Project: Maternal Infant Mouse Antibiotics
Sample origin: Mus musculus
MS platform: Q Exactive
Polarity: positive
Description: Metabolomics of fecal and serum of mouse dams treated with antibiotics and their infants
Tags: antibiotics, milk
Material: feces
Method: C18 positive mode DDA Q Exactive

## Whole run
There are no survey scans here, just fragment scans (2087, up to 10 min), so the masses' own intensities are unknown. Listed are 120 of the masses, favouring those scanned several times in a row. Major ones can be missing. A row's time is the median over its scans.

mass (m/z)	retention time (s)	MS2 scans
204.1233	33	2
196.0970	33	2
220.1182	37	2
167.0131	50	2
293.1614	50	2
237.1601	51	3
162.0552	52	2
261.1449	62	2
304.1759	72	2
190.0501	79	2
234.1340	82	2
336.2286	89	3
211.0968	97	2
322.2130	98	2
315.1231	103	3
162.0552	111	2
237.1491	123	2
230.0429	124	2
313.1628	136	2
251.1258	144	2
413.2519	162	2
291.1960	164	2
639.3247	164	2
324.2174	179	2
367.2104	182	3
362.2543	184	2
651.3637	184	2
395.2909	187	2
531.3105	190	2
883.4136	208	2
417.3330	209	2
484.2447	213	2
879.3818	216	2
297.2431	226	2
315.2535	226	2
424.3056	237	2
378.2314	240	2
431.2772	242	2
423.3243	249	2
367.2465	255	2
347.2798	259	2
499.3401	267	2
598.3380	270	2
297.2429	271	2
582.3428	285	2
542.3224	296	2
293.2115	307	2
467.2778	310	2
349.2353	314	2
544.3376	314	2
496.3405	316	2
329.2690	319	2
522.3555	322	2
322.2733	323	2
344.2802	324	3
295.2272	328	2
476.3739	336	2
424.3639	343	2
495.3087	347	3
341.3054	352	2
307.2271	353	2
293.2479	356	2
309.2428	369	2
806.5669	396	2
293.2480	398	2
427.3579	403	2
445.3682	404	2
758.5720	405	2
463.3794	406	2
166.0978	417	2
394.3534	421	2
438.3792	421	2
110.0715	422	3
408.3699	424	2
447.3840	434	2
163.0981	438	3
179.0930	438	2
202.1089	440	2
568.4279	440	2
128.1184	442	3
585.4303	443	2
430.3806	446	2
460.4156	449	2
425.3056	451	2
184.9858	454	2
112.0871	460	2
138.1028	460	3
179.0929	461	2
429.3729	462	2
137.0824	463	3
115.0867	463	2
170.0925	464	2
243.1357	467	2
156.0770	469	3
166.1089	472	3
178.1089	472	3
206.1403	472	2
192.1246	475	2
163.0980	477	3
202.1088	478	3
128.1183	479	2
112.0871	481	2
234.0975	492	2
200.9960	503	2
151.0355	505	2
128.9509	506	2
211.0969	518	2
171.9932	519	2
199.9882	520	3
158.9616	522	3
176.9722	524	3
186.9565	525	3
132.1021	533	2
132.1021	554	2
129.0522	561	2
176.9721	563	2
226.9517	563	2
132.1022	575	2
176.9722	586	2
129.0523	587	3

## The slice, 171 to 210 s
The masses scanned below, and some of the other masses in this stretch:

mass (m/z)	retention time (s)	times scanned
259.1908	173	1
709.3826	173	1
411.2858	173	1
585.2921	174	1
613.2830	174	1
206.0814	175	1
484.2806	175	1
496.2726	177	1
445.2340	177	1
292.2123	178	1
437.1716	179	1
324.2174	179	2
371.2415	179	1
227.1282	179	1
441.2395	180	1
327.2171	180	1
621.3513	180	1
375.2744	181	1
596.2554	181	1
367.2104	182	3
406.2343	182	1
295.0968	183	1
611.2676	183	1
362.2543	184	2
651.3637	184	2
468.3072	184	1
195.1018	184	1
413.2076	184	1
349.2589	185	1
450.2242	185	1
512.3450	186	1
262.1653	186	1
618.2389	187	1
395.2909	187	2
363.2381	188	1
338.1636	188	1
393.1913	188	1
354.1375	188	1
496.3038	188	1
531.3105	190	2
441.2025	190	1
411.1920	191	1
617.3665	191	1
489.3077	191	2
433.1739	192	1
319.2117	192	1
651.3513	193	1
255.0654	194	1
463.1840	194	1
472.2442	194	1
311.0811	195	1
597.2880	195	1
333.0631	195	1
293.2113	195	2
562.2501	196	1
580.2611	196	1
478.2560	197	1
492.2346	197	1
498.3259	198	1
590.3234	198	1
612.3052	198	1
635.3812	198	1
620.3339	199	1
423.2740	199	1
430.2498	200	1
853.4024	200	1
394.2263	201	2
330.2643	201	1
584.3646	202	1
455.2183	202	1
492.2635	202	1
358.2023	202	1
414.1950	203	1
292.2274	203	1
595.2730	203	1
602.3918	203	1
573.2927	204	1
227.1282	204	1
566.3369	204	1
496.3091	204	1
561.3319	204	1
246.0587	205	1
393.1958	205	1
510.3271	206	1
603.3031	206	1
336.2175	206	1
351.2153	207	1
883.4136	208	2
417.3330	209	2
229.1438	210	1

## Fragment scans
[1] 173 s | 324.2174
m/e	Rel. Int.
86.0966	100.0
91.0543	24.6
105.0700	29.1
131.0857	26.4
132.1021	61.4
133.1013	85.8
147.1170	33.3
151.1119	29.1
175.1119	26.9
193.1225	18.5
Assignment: [M+H]+ of C18H29NO4: JA-L-Ile, CCC=CCC1C(=O)CCC1CC(=O)NC(C(=O)O)C(C)CC, or an isomer much like it. (p = 0.92).
Fragment ions:
86.0966 = C5H12N+
91.0543 = C7H7+
105.0700 = C8H9+
131.0857 = C10H11+
132.1021 = C6H14NO2+
133.1013 = C10H13+
147.1170 = C11H15+
151.1119 = C10H15O+
175.1119 = C12H15O+
193.1225 = C12H17O2+

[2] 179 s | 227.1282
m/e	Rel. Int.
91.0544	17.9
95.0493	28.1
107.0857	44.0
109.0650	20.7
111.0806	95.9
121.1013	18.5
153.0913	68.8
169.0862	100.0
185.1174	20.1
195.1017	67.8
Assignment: Likely formula C12H18O4 ([M+H]+, ion C12H19O4+). (p = 0.93).
Fragment ions:
91.0544 = C7H7+
95.0493 = C6H7O+
107.0857 = C8H11+
109.0650 = C7H9O+
111.0806 = C7H11O+
153.0913 = C9H13O2+ loss of C3H6O2
169.0862 = C9H13O3+ loss of C3H6O
185.1174 = C10H17O3+ loss of C2H2O
195.1017 = C11H15O3+ loss of CH4O

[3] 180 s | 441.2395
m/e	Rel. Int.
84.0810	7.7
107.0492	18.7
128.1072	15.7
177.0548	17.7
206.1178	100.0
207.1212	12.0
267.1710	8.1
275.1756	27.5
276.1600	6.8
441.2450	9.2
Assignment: Formula candidates: C25H33N2O5+, score 0.69. If right, neutral C25H32N2O5, [M+H]+. If C25H33N2O5+: assigned product ions: 276.1600 C16H22NO3+, 275.1756 C16H23N2O2+, 267.1710 C14H23N2O3+, 206.1178 C12H16NO2+, 177.0548 C10H9O3+, 128.1072 C7H14NO+, 107.0492 C7H7O+, 84.0810 C5H10N+.

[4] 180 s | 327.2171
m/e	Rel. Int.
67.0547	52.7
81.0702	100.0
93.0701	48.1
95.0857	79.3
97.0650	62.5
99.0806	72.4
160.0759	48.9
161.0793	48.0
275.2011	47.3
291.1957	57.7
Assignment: Mass differences fit 2 H2O to 291.1957. Fragments with one fitting formula: 99.0806 C6H11O+, 97.0650 C6H9O+, 95.0857 C7H11+, 93.0701 C7H9+, 81.0702 C6H9+, 67.0547 C5H7+.

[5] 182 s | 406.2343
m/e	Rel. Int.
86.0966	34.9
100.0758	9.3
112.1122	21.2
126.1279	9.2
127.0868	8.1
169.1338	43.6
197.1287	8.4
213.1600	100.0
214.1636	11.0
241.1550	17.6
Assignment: Likely formula C21H31N3O5 ([M+H]+, ion C21H32N3O5+). (p = 0.94).
Fragment ions:
86.0966 = C5H12N+
100.0758 = C5H10NO+
112.1122 = C7H14N+
126.1279 = C8H16N+
127.0868 = C6H11N2O+
169.1338 = C9H17N2O+
197.1287 = C10H17N2O2+
213.1600 = C11H21N2O2+
241.1550 = C12H21N2O3+

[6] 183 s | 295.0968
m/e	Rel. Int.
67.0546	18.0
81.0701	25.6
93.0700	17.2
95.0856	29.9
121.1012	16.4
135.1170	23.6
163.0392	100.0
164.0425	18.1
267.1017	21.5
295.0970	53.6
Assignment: Level 4: C18H15O4+.
Fragment ions:
67.0546 = C5H7+
81.0701 = C6H9+
93.0700 = C7H9+
163.0392 = C9H7O3+
267.1017 = C17H15O3+ loss of CO
295.0970 = C18H15O4+ precursor

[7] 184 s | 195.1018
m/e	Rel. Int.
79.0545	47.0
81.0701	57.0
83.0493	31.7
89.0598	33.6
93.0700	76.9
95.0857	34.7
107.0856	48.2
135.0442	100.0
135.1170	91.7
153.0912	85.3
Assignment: Likely formula C11H14O3 ([M+H]+, ion C11H15O3+). (p = 0.92).
Fragment ions:
79.0545 = C6H7+
81.0701 = C6H9+
83.0493 = C5H7O+
93.0700 = C7H9+
95.0857 = C7H11+
107.0856 = C8H11+ loss of C3H4O3
135.0442 = C8H7O2+ loss of C3H8O
153.0912 = C9H13O2+ loss of C2H2O

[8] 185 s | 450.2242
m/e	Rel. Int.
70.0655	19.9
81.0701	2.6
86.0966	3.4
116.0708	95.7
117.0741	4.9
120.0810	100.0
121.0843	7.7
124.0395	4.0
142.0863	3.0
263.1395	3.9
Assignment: Likely formula C22H31N3O7 ([M+H]+, ion C22H32N3O7+). (p = 0.98).
Fragment ions:
70.0655 = C4H8N+
116.0708 = C5H10NO2+
120.0810 = C8H10N+

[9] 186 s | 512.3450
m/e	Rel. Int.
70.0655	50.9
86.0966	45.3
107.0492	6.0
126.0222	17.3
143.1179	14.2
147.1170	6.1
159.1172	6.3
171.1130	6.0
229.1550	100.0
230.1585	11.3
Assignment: Likely formula C25H45N5O6 ([M+H]+, ion C25H46N5O6+). (p = 0.97).
Fragment ions:
70.0655 = C4H8N+
86.0966 = C5H12N+
107.0492 = C7H7O+
143.1179 = C7H15N2O+
147.1170 = C11H15+
159.1172 = C12H15+
171.1130 = C8H15N2O2+
229.1550 = C11H21N2O3+

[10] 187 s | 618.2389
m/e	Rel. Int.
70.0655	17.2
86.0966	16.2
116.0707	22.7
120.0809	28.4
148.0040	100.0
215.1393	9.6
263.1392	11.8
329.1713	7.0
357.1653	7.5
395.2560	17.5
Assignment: Likely formula C26H45NO10S2 ([M+Na]+, ion C26H45NNaO10S2+). (p = 0.97). Likely class: Steroids and steroid derivatives.
Fragment ions:
70.0655 = C4H8N+
86.0966 = C5H12N+
116.0707 = C5H10NO2+
120.0809 = C8H10N+

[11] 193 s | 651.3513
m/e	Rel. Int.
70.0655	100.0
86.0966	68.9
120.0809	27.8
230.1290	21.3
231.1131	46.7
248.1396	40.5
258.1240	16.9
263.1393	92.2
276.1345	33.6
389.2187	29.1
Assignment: Likely formula C34H46N6O7 ([M+H]+, ion C34H47N6O7+). (p = 0.99). Likely class: Polypeptides.
Fragment ions:
70.0655 = C4H8N+
86.0966 = C5H12N+
120.0809 = C8H10N+
230.1290 = C13H16N3O+
231.1131 = C13H15N2O2+
248.1396 = C13H18N3O2+
258.1240 = C14H16N3O2+
263.1393 = C14H19N2O3+
276.1345 = C14H18N3O3+
389.2187 = C20H29N4O4+

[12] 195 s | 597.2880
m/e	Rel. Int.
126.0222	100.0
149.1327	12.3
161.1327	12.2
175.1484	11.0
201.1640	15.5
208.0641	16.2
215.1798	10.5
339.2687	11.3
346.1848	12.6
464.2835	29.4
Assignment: Likely Taurochenodeoxycholic acid 3-sulfate, CC(CCC(=O)NCCS(=O)(=O)O)C1CCC2C3C(O)CC4CC(OS(=O)(=O)O)CCC4(C)C3CCC12C or a close isomer (C26H45NO9S2, [M+NH4]+). (p = 0.88). Likely class: Steroids and steroid derivatives.
Fragment ions:
126.0222 = C2H8NO3S+
149.1327 = C11H17+
161.1327 = C12H17+
175.1484 = C13H19+
201.1640 = C15H21+
208.0641 = C7H14NO4S+
215.1798 = C16H23+
339.2687 = C24H35O+
Structure candidates for C26H45NO9S2 [M+NH4]+, most likely first:
Taurochenodeoxycholic acid 3-sulfate, CC(CCC(=O)NCCS(=O)(=O)O)C1CCC2C3C(O)CC4CC(OS(=O)(=O)O)CCC4(C)C3CCC12C: 37%
Taurochenodeoxycholic acid 7-sulfate, CC(CCC(=O)NCCS(=O)(=O)O)C1CCC2C3C(OS(=O)(=O)O)CC4CC(O)CCC4(C)C3CCC12C: 12%
taurodeoxycholic acid 3-sulfate, CC(CCC(=O)NCCS(=O)(=O)O)C1CCC2C3CCC4CC(OS(=O)(=O)O)CCC4(C)C3CC(O)C12C: 9%
none of these: 42%

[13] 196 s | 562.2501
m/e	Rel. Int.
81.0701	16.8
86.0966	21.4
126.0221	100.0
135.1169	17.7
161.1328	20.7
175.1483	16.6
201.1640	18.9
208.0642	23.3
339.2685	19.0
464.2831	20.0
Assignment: Comes out with scan 12, and the two masses fit one molecule, C26H45NO9S2, as [M+NH4]+ there and [M+H-H2O]+ here. That would make the ion C26H44NO8S2+.
Fragment ions:
81.0701 = C6H9+
86.0966 = C5H12N+
126.0221 = C2H8NO3S+
135.1169 = C10H15+
161.1328 = C12H17+
175.1483 = C13H19+
201.1640 = C15H21+
208.0642 = C7H14NO4S+
339.2685 = C24H35O+
464.2831 = C26H42NO4S+ loss of H2O4S

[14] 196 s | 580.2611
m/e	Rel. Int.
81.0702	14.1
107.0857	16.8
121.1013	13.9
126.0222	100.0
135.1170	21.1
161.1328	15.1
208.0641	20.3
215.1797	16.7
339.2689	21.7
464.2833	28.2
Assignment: Comes out with scan 12, and the two masses fit one molecule, C26H45NO9S2, as [M+NH4]+ there and [M+H]+ here. Without that clue: [M+H]+ of C26H45NO9S2; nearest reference CC(CCC(=O)NCCS(=O)(=O)O)C1CCC2C3C(O)CC4CC(OS(=O)(=O)O)CCC4(C)C3CCC12C, or a close isomer. Could also be CC(CCC(=O)NCCS(=O)(=O)O)C1CCC2C3CCC4CC(OS(=O)(=O)O)CCC4(C)C3CC(O)C12C.
Fragment ions:
107.0857 = C8H11+
126.0222 = C2H8NO3S+
135.1170 = C10H15+
161.1328 = C12H17+
208.0641 = C7H14NO4S+
215.1797 = C16H23+
339.2689 = C24H35O+

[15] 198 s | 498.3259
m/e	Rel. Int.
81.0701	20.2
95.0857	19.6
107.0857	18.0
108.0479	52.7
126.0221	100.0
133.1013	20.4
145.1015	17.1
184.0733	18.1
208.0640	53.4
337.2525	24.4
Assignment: Likely formula C27H47NO5S ([M+H]+, ion C27H48NO5S+). (p = 0.89). Likely class: Steroids and steroid derivatives. This scan alone may not settle the call.
Fragment ions:
81.0701 = C6H9+
95.0857 = C7H11+
107.0857 = C8H11+
108.0479 = C3H10NOS+
126.0221 = C2H8NO3S+
133.1013 = C10H13+
145.1015 = C11H13+
208.0640 = C7H14NO4S+
337.2525 = C24H33O+

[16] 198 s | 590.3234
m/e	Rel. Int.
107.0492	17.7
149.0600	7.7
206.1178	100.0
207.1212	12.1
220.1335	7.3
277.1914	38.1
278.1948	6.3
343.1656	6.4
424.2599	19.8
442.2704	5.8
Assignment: Fragments with one fitting formula: 107.0492 C7H7O+. Formula candidates: C34H44N3O6+, score 0.29.

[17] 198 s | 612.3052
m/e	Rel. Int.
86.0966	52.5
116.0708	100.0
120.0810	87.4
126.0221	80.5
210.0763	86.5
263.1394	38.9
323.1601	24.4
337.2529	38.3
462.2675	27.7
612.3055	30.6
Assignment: Fragments with one fitting formula: 120.0810 C8H10N+, 116.0708 C5H10NO2+, 86.0966 C5H12N+. Commonly read as 120.0810 (phenylalanine immonium), 86.0966 (leucine or isoleucine immonium), though other structures fit.

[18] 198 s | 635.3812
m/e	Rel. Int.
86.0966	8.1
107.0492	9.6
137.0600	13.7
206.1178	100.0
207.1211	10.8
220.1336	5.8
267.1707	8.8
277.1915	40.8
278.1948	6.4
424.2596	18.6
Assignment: Fragments with one fitting formula: 137.0600 C8H9O2+, 107.0492 C7H7O+, 86.0966 C5H12N+. Formula candidates: C36H51N4O6+, score 0.17.

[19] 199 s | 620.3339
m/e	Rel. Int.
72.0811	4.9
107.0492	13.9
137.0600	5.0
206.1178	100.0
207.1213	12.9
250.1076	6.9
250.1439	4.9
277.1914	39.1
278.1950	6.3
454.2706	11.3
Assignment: Tentative composition C35H46N3O7+. This scan alone may not settle the call. (p = 0.71).
Fragment ions:
72.0811 = C4H10N+
107.0492 = C7H7O+
137.0600 = C8H9O2+
206.1178 = C12H16NO2+
250.1076 = C13H16NO4+
250.1439 = C14H20NO3+
277.1914 = C16H25N2O2+
454.2706 = C26H36N3O4+

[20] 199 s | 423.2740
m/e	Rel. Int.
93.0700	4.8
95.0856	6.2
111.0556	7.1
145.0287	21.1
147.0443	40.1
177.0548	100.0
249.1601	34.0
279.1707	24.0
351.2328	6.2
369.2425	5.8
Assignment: Tentative composition C24H39O6+. (p = 0.59).
Fragment ions:
93.0700 = C7H9+
95.0856 = C7H11+
145.0287 = C9H5O2+
147.0443 = C9H7O2+
177.0548 = C10H9O3+
351.2328 = C24H31O2+
369.2425 = C24H33O3+ loss of 3 H2O
Structure candidates for C24H38O6 [M+H]+, most likely first:
CC(C=CC(=O)O)C1CCC2C3C(O)C(O)C4CC(O)CCC4(C)C3CC(O)C12C: 22%
none of these: 78%

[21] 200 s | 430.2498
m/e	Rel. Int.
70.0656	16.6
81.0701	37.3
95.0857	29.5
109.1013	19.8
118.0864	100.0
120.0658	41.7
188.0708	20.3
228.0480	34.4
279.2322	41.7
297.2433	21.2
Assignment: Fragments with one fitting formula: 120.0658 C4H10NO3+, 118.0864 C5H12NO2+, 109.1013 C8H13+, 95.0857 C7H11+, 81.0701 C6H9+, 70.0656 C4H8N+. Commonly read as 70.0656 (proline immonium), though other structures fit.

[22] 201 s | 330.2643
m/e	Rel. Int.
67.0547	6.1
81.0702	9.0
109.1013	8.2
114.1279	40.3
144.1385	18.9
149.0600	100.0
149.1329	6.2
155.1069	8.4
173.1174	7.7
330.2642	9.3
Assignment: Tentative composition C18H36NO4+. (p = 0.84).
Fragment ions:
67.0547 = C5H7+
81.0702 = C6H9+
109.1013 = C8H13+
114.1279 = C7H16N+
144.1385 = C8H18NO+
149.0600 = C9H9O2+
149.1329 = C11H17+
155.1069 = C9H15O2+
173.1174 = C9H17O3+
330.2642 = C18H36NO4+ precursor

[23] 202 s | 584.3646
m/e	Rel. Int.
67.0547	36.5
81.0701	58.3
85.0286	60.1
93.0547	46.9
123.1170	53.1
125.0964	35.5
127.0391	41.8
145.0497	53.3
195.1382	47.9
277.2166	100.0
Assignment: Tentative composition C27H54NO12+. (p = 0.78).
Fragment ions:
67.0547 = C5H7+
81.0701 = C6H9+
85.0286 = C4H5O2+
93.0547 = C3H9O3+
123.1170 = C9H15+
125.0964 = C8H13O+
127.0391 = C6H7O3+
145.0497 = C6H9O4+
195.1382 = C12H19O2+
277.2166 = C18H29O2+

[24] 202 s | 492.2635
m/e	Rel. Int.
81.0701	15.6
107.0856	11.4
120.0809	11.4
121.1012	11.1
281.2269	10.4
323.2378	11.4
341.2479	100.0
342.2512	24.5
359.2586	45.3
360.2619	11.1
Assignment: Likely formula C23H38O8S ([M+NH4]+, ion C23H42NO8S+).

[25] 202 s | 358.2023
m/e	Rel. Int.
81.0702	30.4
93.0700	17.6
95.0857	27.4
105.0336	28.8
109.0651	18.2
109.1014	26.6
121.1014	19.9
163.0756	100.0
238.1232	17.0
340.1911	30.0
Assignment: The ion is C21H28NO4+. This scan alone may not settle the call. (p = 0.93).
Fragment ions:
81.0702 = C6H9+
93.0700 = C7H9+
95.0857 = C7H11+
105.0336 = C7H5O+
109.0651 = C7H9O+
109.1014 = C8H13+
163.0756 = C10H11O2+
238.1232 = C16H16NO+
340.1911 = C21H26NO3+ loss of H2O

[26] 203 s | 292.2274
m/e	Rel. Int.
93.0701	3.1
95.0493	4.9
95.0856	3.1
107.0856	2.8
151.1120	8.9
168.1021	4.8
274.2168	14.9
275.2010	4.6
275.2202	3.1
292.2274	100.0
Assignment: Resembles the [M+H-2H2O]+ spectrum of FA 18:2;O3 (m/z 293.2111); the precursor differs by +HN -O. Ion formula C18H30NO2+. The scaffold is a hypothesis.
Fragment ions:
93.0701 = C7H9+
95.0493 = C6H7O+
95.0856 = C7H11+
107.0856 = C8H11+
151.1120 = C10H15O+
274.2168 = C18H28NO+ loss of H2O
275.2010 = C18H27O2+ loss of NH3
292.2274 = C18H30NO2+ precursor

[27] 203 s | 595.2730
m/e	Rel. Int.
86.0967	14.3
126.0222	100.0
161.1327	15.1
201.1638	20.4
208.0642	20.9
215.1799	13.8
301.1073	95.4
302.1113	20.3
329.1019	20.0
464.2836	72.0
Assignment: Tentative composition C29H40N4NaO8+. This scan alone may not settle the call. (p = 0.70).
Fragment ions:
86.0967 = C5H12N+
161.1327 = C12H17+
201.1638 = C15H21+
208.0642 = C13H8N2O+•
215.1799 = C16H23+

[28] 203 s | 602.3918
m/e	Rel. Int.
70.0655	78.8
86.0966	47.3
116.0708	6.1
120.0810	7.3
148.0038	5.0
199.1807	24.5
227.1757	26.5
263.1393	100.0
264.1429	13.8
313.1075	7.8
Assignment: Likely formula C32H51N5O6 ([M+H]+, ion C32H52N5O6+). (p = 0.97).
Fragment ions:
70.0655 = C4H8N+
86.0966 = C5H12N+
116.0708 = C5H10NO2+
120.0810 = C8H10N+
199.1807 = C11H23N2O+
227.1757 = C12H23N2O2+
263.1393 = C14H19N2O3+
313.1075 = C18H17O5+

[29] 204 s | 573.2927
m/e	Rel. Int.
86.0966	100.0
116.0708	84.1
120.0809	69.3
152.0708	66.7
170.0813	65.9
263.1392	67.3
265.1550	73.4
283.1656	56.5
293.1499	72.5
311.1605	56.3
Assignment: Tentative composition C29H41N4O8+. Another ion of the same compound would help confirm this. (p = 0.71).
Fragment ions:
86.0966 = C5H12N+
116.0708 = C5H10NO2+
120.0809 = C8H10N+
152.0708 = C8H10NO2+
170.0813 = C8H12NO3+
263.1392 = C14H19N2O3+
265.1550 = C14H21N2O3+
283.1656 = C14H23N2O4+
293.1499 = C15H21N2O4+
311.1605 = C15H23N2O5+

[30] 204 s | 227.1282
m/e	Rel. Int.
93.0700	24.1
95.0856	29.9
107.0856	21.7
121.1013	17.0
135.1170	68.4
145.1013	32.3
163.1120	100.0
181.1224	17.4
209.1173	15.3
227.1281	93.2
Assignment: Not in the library, but it fragments like Dodecanedioic acid (O=C(O)CCCCCCCCCCC(=O)O) offset by -4.0313 = -H4. Formula C12H18O4, [M+H]+. The formula is firmer than the structure.
Fragment ions:
93.0700 = C7H9+
95.0856 = C7H11+
107.0856 = C8H11+
135.1170 = C10H15+ loss of C2H4O4
145.1013 = C11H13+
163.1120 = C11H15O+ loss of CH2O2 + H2O
181.1224 = C11H17O2+ loss of CH2O2
209.1173 = C12H17O3+ loss of H2O
227.1281 = C12H19O4+ precursor

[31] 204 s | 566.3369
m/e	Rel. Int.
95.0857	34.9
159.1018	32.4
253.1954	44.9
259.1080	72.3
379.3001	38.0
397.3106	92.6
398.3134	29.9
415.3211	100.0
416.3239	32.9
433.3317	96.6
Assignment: Tentative composition C27H52NO9S+. (p = 0.81). Likely class: Steroids and steroid derivatives.
Fragment ions:
95.0857 = C7H11+
159.1018 = C8H15O3+
253.1954 = C19H25+

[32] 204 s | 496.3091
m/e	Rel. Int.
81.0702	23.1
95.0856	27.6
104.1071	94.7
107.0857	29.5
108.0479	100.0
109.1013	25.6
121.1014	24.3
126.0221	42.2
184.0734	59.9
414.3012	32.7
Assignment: Formula candidates: C27H46NO5S+, score 0.89. If right, neutral C27H45NO5S, [M+H]+. If C27H46NO5S+: assigned product ions: 414.3012 C26H40NO3+, 126.0221 C2H8NO3S+, 109.1013 C8H13+, 108.0479 C3H10NOS+, 107.0857 C8H11+, 104.1071 C5H14NO+, 95.0856 C7H11+, 81.0702 C6H9+.

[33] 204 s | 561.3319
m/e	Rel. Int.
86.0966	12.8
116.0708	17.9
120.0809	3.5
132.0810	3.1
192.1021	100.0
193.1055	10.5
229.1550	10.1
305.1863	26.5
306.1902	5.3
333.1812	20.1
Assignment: Fragments with one fitting formula: 116.0708 C5H10NO2+, 86.0966 C5H12N+.

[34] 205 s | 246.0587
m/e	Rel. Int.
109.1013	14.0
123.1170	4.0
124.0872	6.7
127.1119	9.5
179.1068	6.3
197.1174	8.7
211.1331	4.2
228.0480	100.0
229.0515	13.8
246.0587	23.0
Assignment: Mass differences fit H2O to 228.0480. Formula candidates: C7H13NNaO7+, score 0.39; C13H12NO2S+, score 0.27.

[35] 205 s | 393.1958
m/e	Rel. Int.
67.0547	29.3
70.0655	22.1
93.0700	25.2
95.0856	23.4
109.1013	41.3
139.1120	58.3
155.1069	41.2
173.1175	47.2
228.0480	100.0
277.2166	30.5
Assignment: Fragments with one fitting formula: 173.1175 C9H17O3+, 155.1069 C9H15O2+, 139.1120 C9H15O+, 109.1013 C8H13+, 95.0856 C7H11+, 93.0700 C7H9+, 70.0655 C4H8N+, 67.0547 C5H7+. Commonly read as 70.0655 (proline immonium), though other structures fit. Formula candidates: C19H29N4O3S+, score 0.37.

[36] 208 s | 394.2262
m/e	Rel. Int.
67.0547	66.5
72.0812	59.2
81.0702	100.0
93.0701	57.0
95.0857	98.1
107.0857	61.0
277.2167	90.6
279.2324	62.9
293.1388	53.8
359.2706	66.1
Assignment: The ion is C18H36NO6S+. This scan alone may not settle the call. (p = 0.95).
Fragment ions:
67.0547 = C5H7+
81.0702 = C6H9+
93.0701 = C7H9+
95.0857 = C7H11+
107.0857 = C8H11+

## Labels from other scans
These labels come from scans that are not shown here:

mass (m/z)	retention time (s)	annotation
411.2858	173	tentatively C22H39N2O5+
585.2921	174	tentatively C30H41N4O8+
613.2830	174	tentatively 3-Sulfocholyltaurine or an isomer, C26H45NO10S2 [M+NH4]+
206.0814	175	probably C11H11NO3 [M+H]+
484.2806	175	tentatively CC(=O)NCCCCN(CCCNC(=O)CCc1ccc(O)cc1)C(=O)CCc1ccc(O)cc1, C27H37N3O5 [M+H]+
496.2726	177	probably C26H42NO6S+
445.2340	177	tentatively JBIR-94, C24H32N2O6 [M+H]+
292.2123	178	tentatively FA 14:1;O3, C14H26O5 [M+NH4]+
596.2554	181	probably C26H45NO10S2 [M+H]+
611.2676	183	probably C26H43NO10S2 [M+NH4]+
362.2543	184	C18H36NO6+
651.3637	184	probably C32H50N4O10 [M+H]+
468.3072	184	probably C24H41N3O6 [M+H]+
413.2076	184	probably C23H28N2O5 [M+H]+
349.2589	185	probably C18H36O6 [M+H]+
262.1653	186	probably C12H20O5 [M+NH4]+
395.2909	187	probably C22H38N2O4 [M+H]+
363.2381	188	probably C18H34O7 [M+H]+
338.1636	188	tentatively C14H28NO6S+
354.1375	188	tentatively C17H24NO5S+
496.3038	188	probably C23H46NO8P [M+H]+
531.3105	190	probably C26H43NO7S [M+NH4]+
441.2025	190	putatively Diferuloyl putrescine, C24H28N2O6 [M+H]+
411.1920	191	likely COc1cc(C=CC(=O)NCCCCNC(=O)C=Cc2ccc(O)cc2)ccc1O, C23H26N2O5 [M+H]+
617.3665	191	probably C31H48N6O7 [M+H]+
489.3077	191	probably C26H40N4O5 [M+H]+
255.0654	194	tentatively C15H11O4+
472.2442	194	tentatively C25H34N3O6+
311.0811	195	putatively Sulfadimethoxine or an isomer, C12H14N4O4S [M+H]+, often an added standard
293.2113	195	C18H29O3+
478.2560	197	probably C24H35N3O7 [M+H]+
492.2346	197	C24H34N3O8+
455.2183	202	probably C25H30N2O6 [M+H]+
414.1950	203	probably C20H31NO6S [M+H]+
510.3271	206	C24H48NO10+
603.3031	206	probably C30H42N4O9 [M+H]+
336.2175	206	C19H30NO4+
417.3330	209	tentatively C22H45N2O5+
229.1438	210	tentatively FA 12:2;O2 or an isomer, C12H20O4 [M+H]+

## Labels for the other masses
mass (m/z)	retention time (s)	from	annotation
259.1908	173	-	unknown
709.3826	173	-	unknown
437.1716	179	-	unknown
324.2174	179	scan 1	JA-L-Ile or an isomer, C18H29NO4 [M+H]+
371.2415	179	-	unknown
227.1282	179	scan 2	probably C12H18O4 [M+H]+
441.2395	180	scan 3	unknown
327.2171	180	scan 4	unknown
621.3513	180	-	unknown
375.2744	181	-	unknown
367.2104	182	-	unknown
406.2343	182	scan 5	probably C21H31N3O5 [M+H]+
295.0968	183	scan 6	C18H15O4+
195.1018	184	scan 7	probably C11H14O3 [M+H]+
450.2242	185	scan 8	probably C22H31N3O7 [M+H]+
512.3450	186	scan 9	probably C25H45N5O6 [M+H]+
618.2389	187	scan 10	probably C26H45NO10S2 [M+Na]+
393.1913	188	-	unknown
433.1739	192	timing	probably [M+Na]+ of the molecule that gives 411.1920 (C23H26N2O5)
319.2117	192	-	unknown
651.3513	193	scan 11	probably C34H46N6O7 [M+H]+
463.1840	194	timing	probably [M+Na]+ of the molecule that gives 441.2025 (putatively Diferuloyl putrescine)
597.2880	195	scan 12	likely Taurochenodeoxycholic acid 3-sulfate or an isomer, C26H45NO9S2 [M+NH4]+
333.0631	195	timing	probably [M+Na]+ of the molecule that gives 311.0811 (putatively Sulfadimethoxine or an isomer), often an added standard
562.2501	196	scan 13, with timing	probably [M+H-H2O]+ of the molecule that gives 597.2880 (likely Taurochenodeoxycholic acid 3-sulfate or an isomer)
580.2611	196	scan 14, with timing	tentatively CC(CCC(=O)NCCS(=O)(=O)O)C1CCC2C3C(O)CC4CC(OS(=O)(=O)O)CCC4(C)C3CCC12C or an isomer, C26H45NO9S2 [M+H]+, though it may just be [M+H]+ of the molecule that gives 597.2880 (likely Taurochenodeoxycholic acid 3-sulfate or an isomer)
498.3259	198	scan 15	probably C27H47NO5S [M+H]+
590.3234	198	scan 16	unknown
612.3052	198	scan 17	unknown
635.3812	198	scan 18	unknown
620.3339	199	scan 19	tentatively C35H46N3O7+
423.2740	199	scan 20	tentatively C24H39O6+
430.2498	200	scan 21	unknown
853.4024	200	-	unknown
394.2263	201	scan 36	probably C18H36NO6S+
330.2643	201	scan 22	tentatively C18H36NO4+
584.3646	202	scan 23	tentatively C27H54NO12+
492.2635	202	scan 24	probably C23H38O8S [M+NH4]+
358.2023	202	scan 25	probably C21H28NO4+
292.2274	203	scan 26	C18H30NO2+
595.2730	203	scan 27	tentatively C29H40N4NaO8+
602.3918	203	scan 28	probably C32H51N5O6 [M+H]+
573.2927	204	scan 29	tentatively C29H41N4O8+
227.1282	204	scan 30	probably C12H18O4 [M+H]+
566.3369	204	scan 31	tentatively C27H52NO9S+
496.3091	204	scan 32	unknown
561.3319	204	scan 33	unknown
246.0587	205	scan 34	unknown
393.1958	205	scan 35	unknown
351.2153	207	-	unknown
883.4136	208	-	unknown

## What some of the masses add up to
- At 190 s, 2 masses probably come from one molecule, putatively Diferuloyl putrescine (C24H28N2O6): 441.2025 [M+H]+ and 463.1840 [M+Na]+.
- At 191 s, 2 masses probably come from one molecule, likely COc1cc(C=CC(=O)NCCCCNC(=O)C=Cc2ccc(O)cc2)ccc1O (C23H26N2O5): 411.1920 [M+H]+ and 433.1739 [M+Na]+.
- At 195 s, 2 masses probably come from one molecule, putatively Sulfadimethoxine or an isomer (C12H14N4O4S), often an added standard: 311.0811 [M+H]+ and 333.0631 [M+Na]+.
- At 195 s, 2 masses probably come from one molecule, likely Taurochenodeoxycholic acid 3-sulfate or an isomer (C26H45NO9S2): 597.2880 [M+NH4]+ and 562.2501 [M+H-H2O]+.